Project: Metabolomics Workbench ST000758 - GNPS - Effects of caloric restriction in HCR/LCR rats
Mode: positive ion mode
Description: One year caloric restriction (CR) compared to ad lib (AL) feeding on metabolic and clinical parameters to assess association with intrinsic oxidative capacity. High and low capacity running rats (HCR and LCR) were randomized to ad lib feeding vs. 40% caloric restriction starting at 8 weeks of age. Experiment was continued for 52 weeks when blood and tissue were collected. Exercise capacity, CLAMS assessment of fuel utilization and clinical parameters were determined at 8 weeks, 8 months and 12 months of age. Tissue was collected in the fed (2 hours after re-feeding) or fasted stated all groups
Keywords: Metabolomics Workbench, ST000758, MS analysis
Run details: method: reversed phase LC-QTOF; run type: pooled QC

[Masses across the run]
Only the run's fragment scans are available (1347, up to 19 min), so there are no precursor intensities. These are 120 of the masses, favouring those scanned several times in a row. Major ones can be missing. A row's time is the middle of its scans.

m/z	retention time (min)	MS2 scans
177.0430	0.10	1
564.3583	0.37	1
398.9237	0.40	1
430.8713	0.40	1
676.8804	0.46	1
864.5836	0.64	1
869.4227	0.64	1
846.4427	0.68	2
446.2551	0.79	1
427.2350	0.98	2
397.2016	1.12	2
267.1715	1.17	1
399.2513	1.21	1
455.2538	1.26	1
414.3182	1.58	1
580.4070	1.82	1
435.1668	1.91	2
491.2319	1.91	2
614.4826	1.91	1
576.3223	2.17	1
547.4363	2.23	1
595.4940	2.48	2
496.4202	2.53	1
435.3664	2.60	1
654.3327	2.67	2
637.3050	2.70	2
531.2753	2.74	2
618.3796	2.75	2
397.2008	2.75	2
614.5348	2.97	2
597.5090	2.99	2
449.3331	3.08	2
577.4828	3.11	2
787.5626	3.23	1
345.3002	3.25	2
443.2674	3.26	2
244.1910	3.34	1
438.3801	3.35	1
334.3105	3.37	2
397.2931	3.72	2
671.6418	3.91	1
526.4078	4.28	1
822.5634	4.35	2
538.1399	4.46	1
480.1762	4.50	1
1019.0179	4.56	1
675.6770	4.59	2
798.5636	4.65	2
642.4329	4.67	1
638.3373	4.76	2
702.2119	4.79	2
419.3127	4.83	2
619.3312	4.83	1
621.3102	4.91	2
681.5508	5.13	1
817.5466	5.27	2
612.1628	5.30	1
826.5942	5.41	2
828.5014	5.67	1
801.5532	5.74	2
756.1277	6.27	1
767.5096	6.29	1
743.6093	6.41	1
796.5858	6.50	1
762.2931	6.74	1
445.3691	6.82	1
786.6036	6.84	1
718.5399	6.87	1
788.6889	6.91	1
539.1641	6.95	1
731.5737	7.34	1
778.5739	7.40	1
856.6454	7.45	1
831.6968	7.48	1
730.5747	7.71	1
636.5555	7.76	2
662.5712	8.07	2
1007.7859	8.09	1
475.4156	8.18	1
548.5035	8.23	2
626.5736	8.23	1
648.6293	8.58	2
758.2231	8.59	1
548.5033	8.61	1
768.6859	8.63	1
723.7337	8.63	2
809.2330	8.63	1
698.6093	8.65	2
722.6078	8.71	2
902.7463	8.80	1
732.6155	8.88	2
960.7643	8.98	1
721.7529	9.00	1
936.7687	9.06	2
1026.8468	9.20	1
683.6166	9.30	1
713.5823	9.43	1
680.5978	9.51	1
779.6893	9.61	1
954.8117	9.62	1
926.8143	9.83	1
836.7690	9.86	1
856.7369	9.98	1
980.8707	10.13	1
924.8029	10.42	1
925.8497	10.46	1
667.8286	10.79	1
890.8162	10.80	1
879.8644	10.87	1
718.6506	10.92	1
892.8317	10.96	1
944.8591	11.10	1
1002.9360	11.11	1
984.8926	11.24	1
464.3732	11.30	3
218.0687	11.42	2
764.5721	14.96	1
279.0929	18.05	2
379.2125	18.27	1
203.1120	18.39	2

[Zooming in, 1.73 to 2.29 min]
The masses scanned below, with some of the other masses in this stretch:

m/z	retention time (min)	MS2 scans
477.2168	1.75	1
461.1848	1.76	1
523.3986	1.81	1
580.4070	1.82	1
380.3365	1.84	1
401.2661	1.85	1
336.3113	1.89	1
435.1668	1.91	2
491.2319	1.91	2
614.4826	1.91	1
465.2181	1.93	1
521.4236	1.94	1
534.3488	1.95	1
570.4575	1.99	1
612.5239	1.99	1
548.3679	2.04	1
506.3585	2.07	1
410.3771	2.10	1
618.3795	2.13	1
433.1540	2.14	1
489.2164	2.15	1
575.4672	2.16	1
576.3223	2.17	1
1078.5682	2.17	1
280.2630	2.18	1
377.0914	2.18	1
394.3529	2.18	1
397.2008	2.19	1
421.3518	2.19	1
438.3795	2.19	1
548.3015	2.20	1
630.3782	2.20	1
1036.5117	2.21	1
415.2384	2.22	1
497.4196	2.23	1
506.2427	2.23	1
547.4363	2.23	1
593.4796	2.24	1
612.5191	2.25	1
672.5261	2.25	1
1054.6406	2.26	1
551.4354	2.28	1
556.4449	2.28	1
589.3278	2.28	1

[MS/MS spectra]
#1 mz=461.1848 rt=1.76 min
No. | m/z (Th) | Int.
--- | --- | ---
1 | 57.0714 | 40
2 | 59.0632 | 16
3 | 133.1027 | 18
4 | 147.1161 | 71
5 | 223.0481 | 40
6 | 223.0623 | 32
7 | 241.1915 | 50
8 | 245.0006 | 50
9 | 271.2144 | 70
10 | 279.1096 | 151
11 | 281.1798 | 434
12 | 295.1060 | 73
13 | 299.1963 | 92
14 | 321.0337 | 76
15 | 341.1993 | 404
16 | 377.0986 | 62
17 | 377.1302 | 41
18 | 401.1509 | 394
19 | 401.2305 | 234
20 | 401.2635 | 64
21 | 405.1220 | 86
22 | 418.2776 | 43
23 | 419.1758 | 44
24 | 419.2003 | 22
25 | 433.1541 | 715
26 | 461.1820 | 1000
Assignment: Precursor loses C2H4 to 433.1541, C4H8 to 405.1220.

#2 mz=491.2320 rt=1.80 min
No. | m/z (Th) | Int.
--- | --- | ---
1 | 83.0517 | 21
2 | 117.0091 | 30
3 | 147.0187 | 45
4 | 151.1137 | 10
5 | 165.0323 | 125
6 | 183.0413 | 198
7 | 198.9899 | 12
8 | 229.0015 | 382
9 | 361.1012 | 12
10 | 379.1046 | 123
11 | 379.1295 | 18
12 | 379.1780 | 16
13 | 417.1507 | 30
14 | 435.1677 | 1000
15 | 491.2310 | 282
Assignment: Tentative composition C23H41O7P2+. Confidence 0.59. Class: Benzene and substituted derivatives.
Annotated peaks:
  165.0323 C5H10O4P+
  229.0015 C5H11O6P2+
  435.1677 C19H33O7P2+ (C4H8 lost)
  491.2310 precursor

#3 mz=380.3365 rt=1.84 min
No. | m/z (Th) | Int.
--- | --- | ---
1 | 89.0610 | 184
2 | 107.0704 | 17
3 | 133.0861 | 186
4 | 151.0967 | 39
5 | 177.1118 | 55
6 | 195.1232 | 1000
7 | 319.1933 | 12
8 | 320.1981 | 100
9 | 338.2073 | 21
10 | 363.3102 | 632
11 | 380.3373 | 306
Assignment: [M+NH4]+ of C20H42O5; probably 3,6,9,12-Tetraoxatetracosan-1-ol, CCCCCCCCCCCCOCCOCCOCCOCCO or a near isomer. Confidence 0.79. Class: Organooxygen compounds.
Annotated peaks:
  195.1232 C8H19O5+
  363.3102 C20H43O5+ (NH3 lost)
  380.3373 precursor

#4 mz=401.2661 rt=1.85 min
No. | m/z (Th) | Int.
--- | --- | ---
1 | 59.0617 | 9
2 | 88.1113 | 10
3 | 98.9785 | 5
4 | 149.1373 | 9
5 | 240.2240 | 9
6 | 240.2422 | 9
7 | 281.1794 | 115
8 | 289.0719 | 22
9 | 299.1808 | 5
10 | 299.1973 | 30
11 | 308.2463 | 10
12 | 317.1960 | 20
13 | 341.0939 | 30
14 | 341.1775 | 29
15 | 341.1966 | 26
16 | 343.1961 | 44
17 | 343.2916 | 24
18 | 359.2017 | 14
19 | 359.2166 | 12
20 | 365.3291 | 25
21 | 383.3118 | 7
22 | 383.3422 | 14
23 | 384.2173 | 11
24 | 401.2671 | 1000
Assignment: Comes out with scan 3, and together they fit one molecule, C20H42O5, as [M+NH4]+ there and [M+K]+ here. That would make the ion C20H42KO5+.

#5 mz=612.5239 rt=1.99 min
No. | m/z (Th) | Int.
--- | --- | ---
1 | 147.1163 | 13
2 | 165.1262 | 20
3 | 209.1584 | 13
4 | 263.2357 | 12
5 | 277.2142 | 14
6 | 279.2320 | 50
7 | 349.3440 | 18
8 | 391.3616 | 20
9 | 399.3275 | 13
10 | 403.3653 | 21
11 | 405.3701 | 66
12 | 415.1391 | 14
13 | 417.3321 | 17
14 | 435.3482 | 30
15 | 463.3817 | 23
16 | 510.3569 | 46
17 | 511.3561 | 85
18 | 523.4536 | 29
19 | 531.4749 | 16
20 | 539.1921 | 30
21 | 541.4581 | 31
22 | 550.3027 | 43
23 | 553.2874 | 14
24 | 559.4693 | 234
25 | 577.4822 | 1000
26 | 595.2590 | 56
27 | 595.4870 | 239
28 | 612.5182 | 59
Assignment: Likely formula C36H66O6 ([M+NH4]+, ion C36H70NO6+). This scan alone may not settle the call. Confidence 0.76.
Annotated peaks:
  279.2320 C18H31O2+
  559.4693 C36H63O4+ (2 H2O + NH3 lost)
  577.4822 C36H65O5+ (H2O + NH3 lost)
  612.5182 precursor

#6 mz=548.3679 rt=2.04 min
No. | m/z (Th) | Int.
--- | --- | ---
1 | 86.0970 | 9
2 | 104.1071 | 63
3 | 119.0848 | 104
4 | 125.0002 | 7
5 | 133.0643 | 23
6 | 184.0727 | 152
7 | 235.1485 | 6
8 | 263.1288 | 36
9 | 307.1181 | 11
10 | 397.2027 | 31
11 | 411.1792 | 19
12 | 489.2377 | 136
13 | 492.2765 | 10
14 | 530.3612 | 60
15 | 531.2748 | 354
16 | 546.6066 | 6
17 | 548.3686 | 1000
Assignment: The ion is C28H55NO7P+.

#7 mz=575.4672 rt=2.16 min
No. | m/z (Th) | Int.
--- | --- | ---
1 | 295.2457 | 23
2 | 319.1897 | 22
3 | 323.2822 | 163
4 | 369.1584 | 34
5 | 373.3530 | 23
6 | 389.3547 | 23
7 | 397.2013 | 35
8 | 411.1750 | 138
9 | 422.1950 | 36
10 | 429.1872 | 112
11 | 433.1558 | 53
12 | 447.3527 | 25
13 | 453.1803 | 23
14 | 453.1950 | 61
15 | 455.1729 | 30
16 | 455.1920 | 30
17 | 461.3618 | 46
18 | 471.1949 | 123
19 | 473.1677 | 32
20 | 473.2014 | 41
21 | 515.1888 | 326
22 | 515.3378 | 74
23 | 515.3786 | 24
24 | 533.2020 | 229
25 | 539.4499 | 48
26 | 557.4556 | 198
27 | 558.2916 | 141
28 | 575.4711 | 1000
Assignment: Tentative composition C36H63O5+. This scan alone may not settle the call.

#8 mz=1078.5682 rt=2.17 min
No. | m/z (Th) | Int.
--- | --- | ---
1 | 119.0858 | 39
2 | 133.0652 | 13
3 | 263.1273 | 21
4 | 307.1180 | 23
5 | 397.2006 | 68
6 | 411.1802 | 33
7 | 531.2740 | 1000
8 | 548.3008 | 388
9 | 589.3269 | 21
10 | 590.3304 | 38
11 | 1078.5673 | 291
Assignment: Tentative composition C66H80NO12+. Another ion of the same compound would help confirm this. Some main peaks are unassigned, so the spectrum may be mixed.

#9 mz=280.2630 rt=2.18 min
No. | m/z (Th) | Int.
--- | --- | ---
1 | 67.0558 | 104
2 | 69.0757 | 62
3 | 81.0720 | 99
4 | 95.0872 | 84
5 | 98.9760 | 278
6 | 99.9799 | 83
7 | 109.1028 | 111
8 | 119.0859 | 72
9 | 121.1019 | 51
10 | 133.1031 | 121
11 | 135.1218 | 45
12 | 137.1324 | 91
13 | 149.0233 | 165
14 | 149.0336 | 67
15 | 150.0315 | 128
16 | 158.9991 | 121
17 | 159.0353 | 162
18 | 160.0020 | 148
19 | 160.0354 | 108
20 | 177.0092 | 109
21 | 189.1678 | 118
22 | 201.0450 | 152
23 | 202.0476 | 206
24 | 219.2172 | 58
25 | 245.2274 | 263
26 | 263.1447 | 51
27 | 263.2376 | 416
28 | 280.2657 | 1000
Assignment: The ion is C18H34NO+. Some main peaks are unassigned, so the spectrum may be mixed.

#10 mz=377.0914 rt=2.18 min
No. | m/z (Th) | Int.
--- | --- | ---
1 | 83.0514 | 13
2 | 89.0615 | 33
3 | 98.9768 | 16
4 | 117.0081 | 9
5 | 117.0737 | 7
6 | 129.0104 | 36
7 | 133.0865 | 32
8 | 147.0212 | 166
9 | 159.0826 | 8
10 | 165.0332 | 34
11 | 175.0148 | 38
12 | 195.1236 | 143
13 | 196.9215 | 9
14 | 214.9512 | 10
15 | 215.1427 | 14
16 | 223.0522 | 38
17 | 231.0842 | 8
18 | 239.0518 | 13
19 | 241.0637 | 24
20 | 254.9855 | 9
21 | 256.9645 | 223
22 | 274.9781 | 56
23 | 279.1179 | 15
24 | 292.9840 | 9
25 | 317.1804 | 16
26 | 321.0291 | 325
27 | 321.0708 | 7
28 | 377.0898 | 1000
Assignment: Reads as iron adduct ion (FeC17H23NO5+). Confidence 0.82.

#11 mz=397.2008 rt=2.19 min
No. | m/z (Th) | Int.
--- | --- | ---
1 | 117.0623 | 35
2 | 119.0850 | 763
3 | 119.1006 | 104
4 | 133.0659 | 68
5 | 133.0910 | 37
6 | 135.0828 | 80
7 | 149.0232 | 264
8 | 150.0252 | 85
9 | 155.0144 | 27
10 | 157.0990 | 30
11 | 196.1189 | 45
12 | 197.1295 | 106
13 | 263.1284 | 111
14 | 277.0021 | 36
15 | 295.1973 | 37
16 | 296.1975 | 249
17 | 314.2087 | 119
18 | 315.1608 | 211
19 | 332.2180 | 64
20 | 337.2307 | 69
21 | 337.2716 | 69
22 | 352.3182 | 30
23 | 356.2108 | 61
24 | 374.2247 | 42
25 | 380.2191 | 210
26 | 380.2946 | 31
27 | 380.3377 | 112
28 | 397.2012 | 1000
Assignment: Likely formula C24H28O5 ([M+H]+, ion C24H29O5+). This scan alone may not settle the call. Confidence 0.79.
Annotated peaks:
  119.0850 C9H11+
  133.0659 C9H9O+
  149.0232 C8H5O3+
  263.1284 C15H19O4+
  315.1608 C19H23O4+ (C5H6O lost)
  397.2012 precursor
Ranked candidates for C24H30O6 [M+H-H2O]+:
  Dimethyldibenzylidene sorbitol, Cc1ccc(C2OC3COC(c4ccc(C)c(C)c4)OC3C(C(O)CO)O2)cc1C (17%)
  Cc1ccc(C)c(C2OC3COC(c4cc(C)ccc4C)OC3C(C(O)CO)O2)c1 (4%)
  none of these (79%)

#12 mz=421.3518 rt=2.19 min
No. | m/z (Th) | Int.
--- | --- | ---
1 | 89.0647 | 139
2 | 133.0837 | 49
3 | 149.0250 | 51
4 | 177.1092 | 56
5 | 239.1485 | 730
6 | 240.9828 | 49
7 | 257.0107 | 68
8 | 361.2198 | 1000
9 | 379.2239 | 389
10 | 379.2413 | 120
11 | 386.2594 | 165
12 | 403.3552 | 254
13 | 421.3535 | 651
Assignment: Tentative composition C23H49O6+. This scan alone may not settle the call.

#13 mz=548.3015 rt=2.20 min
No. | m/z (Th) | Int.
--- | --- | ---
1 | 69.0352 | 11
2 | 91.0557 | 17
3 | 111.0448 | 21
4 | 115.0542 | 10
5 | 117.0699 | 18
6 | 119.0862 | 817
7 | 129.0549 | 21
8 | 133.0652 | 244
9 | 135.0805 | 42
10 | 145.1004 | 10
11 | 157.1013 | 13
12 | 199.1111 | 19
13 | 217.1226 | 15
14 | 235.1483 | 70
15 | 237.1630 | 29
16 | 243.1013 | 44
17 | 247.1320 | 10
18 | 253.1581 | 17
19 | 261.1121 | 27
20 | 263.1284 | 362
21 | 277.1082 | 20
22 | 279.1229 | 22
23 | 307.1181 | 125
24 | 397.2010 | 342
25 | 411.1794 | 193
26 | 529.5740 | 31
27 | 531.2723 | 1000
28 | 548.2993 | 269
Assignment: Likely formula C33H38O6 ([M+NH4]+, ion C33H42NO6+). Confidence 0.89.
Annotated peaks:
  119.0862 C9H11+
  133.0652 C9H9O+
  135.0805 C9H11O+
  235.1483 C18H19+
  243.1013 C15H15O3+
  263.1284 C15H19O4+
  307.1181 C16H19O6+
  397.2010 C24H29O5+
  411.1794 C24H27O6+
  531.2723 C33H39O6+ (NH3 lost)
  548.2993 precursor

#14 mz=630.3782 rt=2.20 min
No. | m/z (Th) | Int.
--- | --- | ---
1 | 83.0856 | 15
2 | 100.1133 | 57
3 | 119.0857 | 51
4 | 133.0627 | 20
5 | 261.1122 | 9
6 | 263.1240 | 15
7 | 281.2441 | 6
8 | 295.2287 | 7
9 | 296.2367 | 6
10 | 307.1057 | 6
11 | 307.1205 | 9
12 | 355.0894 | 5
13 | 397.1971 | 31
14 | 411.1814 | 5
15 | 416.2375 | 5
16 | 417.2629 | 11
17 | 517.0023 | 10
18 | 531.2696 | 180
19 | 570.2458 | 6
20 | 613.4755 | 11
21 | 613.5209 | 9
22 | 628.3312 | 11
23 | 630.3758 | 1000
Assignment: Fragments with one fitting formula: 119.0857 C9H11+, 83.0856 C6H11+.

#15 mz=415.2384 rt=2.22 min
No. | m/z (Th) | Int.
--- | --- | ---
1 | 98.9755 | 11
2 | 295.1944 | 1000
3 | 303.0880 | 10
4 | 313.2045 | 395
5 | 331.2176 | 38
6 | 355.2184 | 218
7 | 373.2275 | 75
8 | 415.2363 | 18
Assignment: Precursor loses C2H4O2 to 355.2184. Tentative formulas, best first: C27H31N2O2+, score 0.57; C18H41O6P2+, score 0.12. If right, neutral C27H30N2O2, [M+H]+. Assuming C27H31N2O2+: peaks explained: 373.2275 C25H29N2O+, 355.2184 C25H27N2+.

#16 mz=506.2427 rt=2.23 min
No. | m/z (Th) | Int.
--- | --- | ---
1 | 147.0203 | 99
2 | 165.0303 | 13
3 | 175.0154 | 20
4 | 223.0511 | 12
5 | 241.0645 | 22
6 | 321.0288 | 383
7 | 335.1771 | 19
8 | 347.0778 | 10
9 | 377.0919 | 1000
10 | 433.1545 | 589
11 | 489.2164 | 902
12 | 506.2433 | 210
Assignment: Likely formula C23H38O7P2 ([M+NH4]+, ion C23H42NO7P2+). Confidence 0.81.
Annotated peaks:
  147.0203 C5H8O3P+
  321.0288 C11H15O7P2+
  377.0919 C15H23O7P2+
  433.1545 C19H31O7P2+ (C4H11N lost)
  489.2164 C23H39O7P2+ (NH3 lost)
  506.2433 precursor
Ranked candidates for C23H38O7P2 [M+NH4]+:
  CC(C)(C)c1cc(C(C)(C)C)c(OP2OCC3(CO2)COP(=O)(O)OC3)c(C(C)(C)C)c1 (in silico) (18%)
  none of these (82%)

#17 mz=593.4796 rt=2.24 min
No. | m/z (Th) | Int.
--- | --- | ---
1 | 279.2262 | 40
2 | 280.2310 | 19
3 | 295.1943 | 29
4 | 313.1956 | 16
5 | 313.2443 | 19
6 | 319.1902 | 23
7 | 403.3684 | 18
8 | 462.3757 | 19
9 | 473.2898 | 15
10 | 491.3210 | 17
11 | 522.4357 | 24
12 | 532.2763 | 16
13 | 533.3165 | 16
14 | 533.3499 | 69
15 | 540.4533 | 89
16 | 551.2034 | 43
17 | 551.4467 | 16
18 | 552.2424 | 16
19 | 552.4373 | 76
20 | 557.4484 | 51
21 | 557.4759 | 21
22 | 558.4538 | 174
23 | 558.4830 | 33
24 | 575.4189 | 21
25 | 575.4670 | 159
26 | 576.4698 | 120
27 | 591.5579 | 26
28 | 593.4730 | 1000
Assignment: Precursor loses H2O to 575.4670.

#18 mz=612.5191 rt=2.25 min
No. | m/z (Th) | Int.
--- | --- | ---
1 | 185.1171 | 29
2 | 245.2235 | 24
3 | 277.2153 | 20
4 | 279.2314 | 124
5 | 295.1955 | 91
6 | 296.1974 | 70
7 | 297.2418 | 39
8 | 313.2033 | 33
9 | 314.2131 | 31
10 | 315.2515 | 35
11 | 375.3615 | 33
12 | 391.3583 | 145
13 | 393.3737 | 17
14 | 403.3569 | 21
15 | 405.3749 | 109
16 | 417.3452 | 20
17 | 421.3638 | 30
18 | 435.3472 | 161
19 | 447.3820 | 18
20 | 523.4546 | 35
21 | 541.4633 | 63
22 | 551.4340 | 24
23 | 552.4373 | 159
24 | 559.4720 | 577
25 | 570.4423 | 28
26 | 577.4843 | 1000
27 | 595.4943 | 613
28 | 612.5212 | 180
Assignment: Likely formula C36H66O6 ([M+NH4]+, ion C36H70NO6+). Confidence 0.85.
Annotated peaks:
  279.2314 C18H31O2+
  391.3583 C26H47O2+
  405.3749 C27H49O2+
  541.4633 C36H61O3+
  552.4373 C33H60O6+•
  559.4720 C36H63O4+ (2 H2O + NH3 lost)
  577.4843 C36H65O5+ (H2O + NH3 lost)
  595.4943 C36H67O6+ (NH3 lost)
  612.5212 precursor

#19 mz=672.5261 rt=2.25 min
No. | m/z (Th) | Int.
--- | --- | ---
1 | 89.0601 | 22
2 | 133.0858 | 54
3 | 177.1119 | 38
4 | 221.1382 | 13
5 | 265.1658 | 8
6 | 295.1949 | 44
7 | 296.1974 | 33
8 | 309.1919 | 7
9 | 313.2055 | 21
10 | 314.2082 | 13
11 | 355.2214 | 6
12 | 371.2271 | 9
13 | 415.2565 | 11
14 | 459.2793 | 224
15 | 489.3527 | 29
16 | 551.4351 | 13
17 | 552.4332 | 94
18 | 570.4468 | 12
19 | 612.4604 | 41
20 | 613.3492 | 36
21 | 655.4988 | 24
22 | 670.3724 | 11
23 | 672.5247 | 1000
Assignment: Likely formula C34H70O11 ([M+NH4]+, ion C34H74NO11+). Confidence 0.86. Class: Organooxygen compounds.
Annotated peaks:
  89.0601 C4H9O2+
  133.0858 C6H13O3+
  177.1119 C8H17O4+
  221.1382 C10H21O5+
  295.1949 C20H25NO+•
  296.1974 C17H28O4+•
  371.2271 C16H35O9+
  415.2565 C18H39O10+
  459.2793 C20H43O11+
  655.4988 C34H71O11+ (NH3 lost)
  672.5247 precursor
Ranked candidates for C34H70O11 [M+NH4]+:
  CCCCCCCCCCCCCCOCCOCCOCCOCCOCCOCCOCCOCCOCCOCCO (35%)
  CCCCCCCCCCCCC(C)OCCOCCOCCOCCOCCOCCOCCOCCOCCOCCO (in silico) (5%)
  none of these (60%)

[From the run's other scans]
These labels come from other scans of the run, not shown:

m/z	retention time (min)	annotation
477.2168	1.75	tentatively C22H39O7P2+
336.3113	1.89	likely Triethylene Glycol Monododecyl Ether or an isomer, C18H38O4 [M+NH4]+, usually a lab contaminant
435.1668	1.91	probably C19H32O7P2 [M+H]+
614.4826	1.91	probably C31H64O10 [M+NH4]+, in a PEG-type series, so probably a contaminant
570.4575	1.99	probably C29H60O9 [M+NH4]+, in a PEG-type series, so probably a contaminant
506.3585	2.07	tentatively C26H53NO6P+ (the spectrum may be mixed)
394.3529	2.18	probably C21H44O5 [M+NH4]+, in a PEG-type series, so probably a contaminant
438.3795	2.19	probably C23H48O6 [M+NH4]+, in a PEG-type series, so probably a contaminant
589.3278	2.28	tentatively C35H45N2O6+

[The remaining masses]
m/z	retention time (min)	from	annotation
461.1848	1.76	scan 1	unknown
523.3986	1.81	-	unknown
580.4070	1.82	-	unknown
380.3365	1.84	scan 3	likely 3,6,9,12-Tetraoxatetracosan-1-ol or an isomer, C20H42O5 [M+NH4]+, usually a lab contaminant
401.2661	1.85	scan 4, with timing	probably [M+K]+ of the molecule that gives 380.3365 (likely 3,6,9,12-Tetraoxatetracosan-1-ol or an isomer), usually a lab contaminant
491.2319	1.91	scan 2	tentatively C23H41O7P2+
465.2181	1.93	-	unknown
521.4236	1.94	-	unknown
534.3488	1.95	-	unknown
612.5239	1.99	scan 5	probably C36H66O6 [M+NH4]+
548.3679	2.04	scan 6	probably C28H55NO7P+
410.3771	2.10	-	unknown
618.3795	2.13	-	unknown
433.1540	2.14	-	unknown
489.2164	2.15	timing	probably [M+H]+ of the molecule that gives 506.2427 (C23H38O7P2)
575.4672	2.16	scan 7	tentatively C36H63O5+
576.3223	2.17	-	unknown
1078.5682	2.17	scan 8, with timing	probably [2M+NH4]+ of the molecule that gives 548.3015 (C33H38O6)
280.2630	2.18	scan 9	probably C18H34NO+ (the spectrum may be mixed)
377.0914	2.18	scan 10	probably an iron adduct ion
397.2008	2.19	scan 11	probably C24H28O5 [M+H]+
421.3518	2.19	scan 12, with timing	probably [M+H]+ of the molecule that gives 438.3795 (C23H48O6), in a PEG-type series, so probably a contaminant
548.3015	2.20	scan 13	probably C33H38O6 [M+NH4]+
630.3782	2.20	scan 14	unknown
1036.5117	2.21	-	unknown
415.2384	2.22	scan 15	unknown
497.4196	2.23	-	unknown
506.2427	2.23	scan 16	probably C23H38O7P2 [M+NH4]+
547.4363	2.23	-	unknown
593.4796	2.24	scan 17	unknown
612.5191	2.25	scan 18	probably C36H66O6 [M+NH4]+
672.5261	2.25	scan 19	probably C34H70O11 [M+NH4]+
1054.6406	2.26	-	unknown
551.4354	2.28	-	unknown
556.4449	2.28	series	probably a PEG-type polymer or detergent, in a series 44.026 Da apart in neutral mass

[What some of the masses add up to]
- At 1.84 min, 2 masses probably come from one molecule, likely 3,6,9,12-Tetraoxatetracosan-1-ol or an isomer (C20H42O5), usually a lab contaminant: 380.3365 [M+NH4]+ and 401.2661 [M+K]+.
- At 2.19 min, 2 masses probably come from one molecule, C23H48O6, in a PEG-type series, so probably a contaminant: 438.3795 [M+NH4]+ and 421.3518 [M+H]+.
- At 2.20 min, 2 masses probably come from one molecule, C33H38O6: 548.3015 [M+NH4]+ and 1078.5682 [2M+NH4]+.
- At 2.23 min, 2 masses probably come from one molecule, C23H38O7P2: 506.2427 [M+NH4]+ and 489.2164 [M+H]+.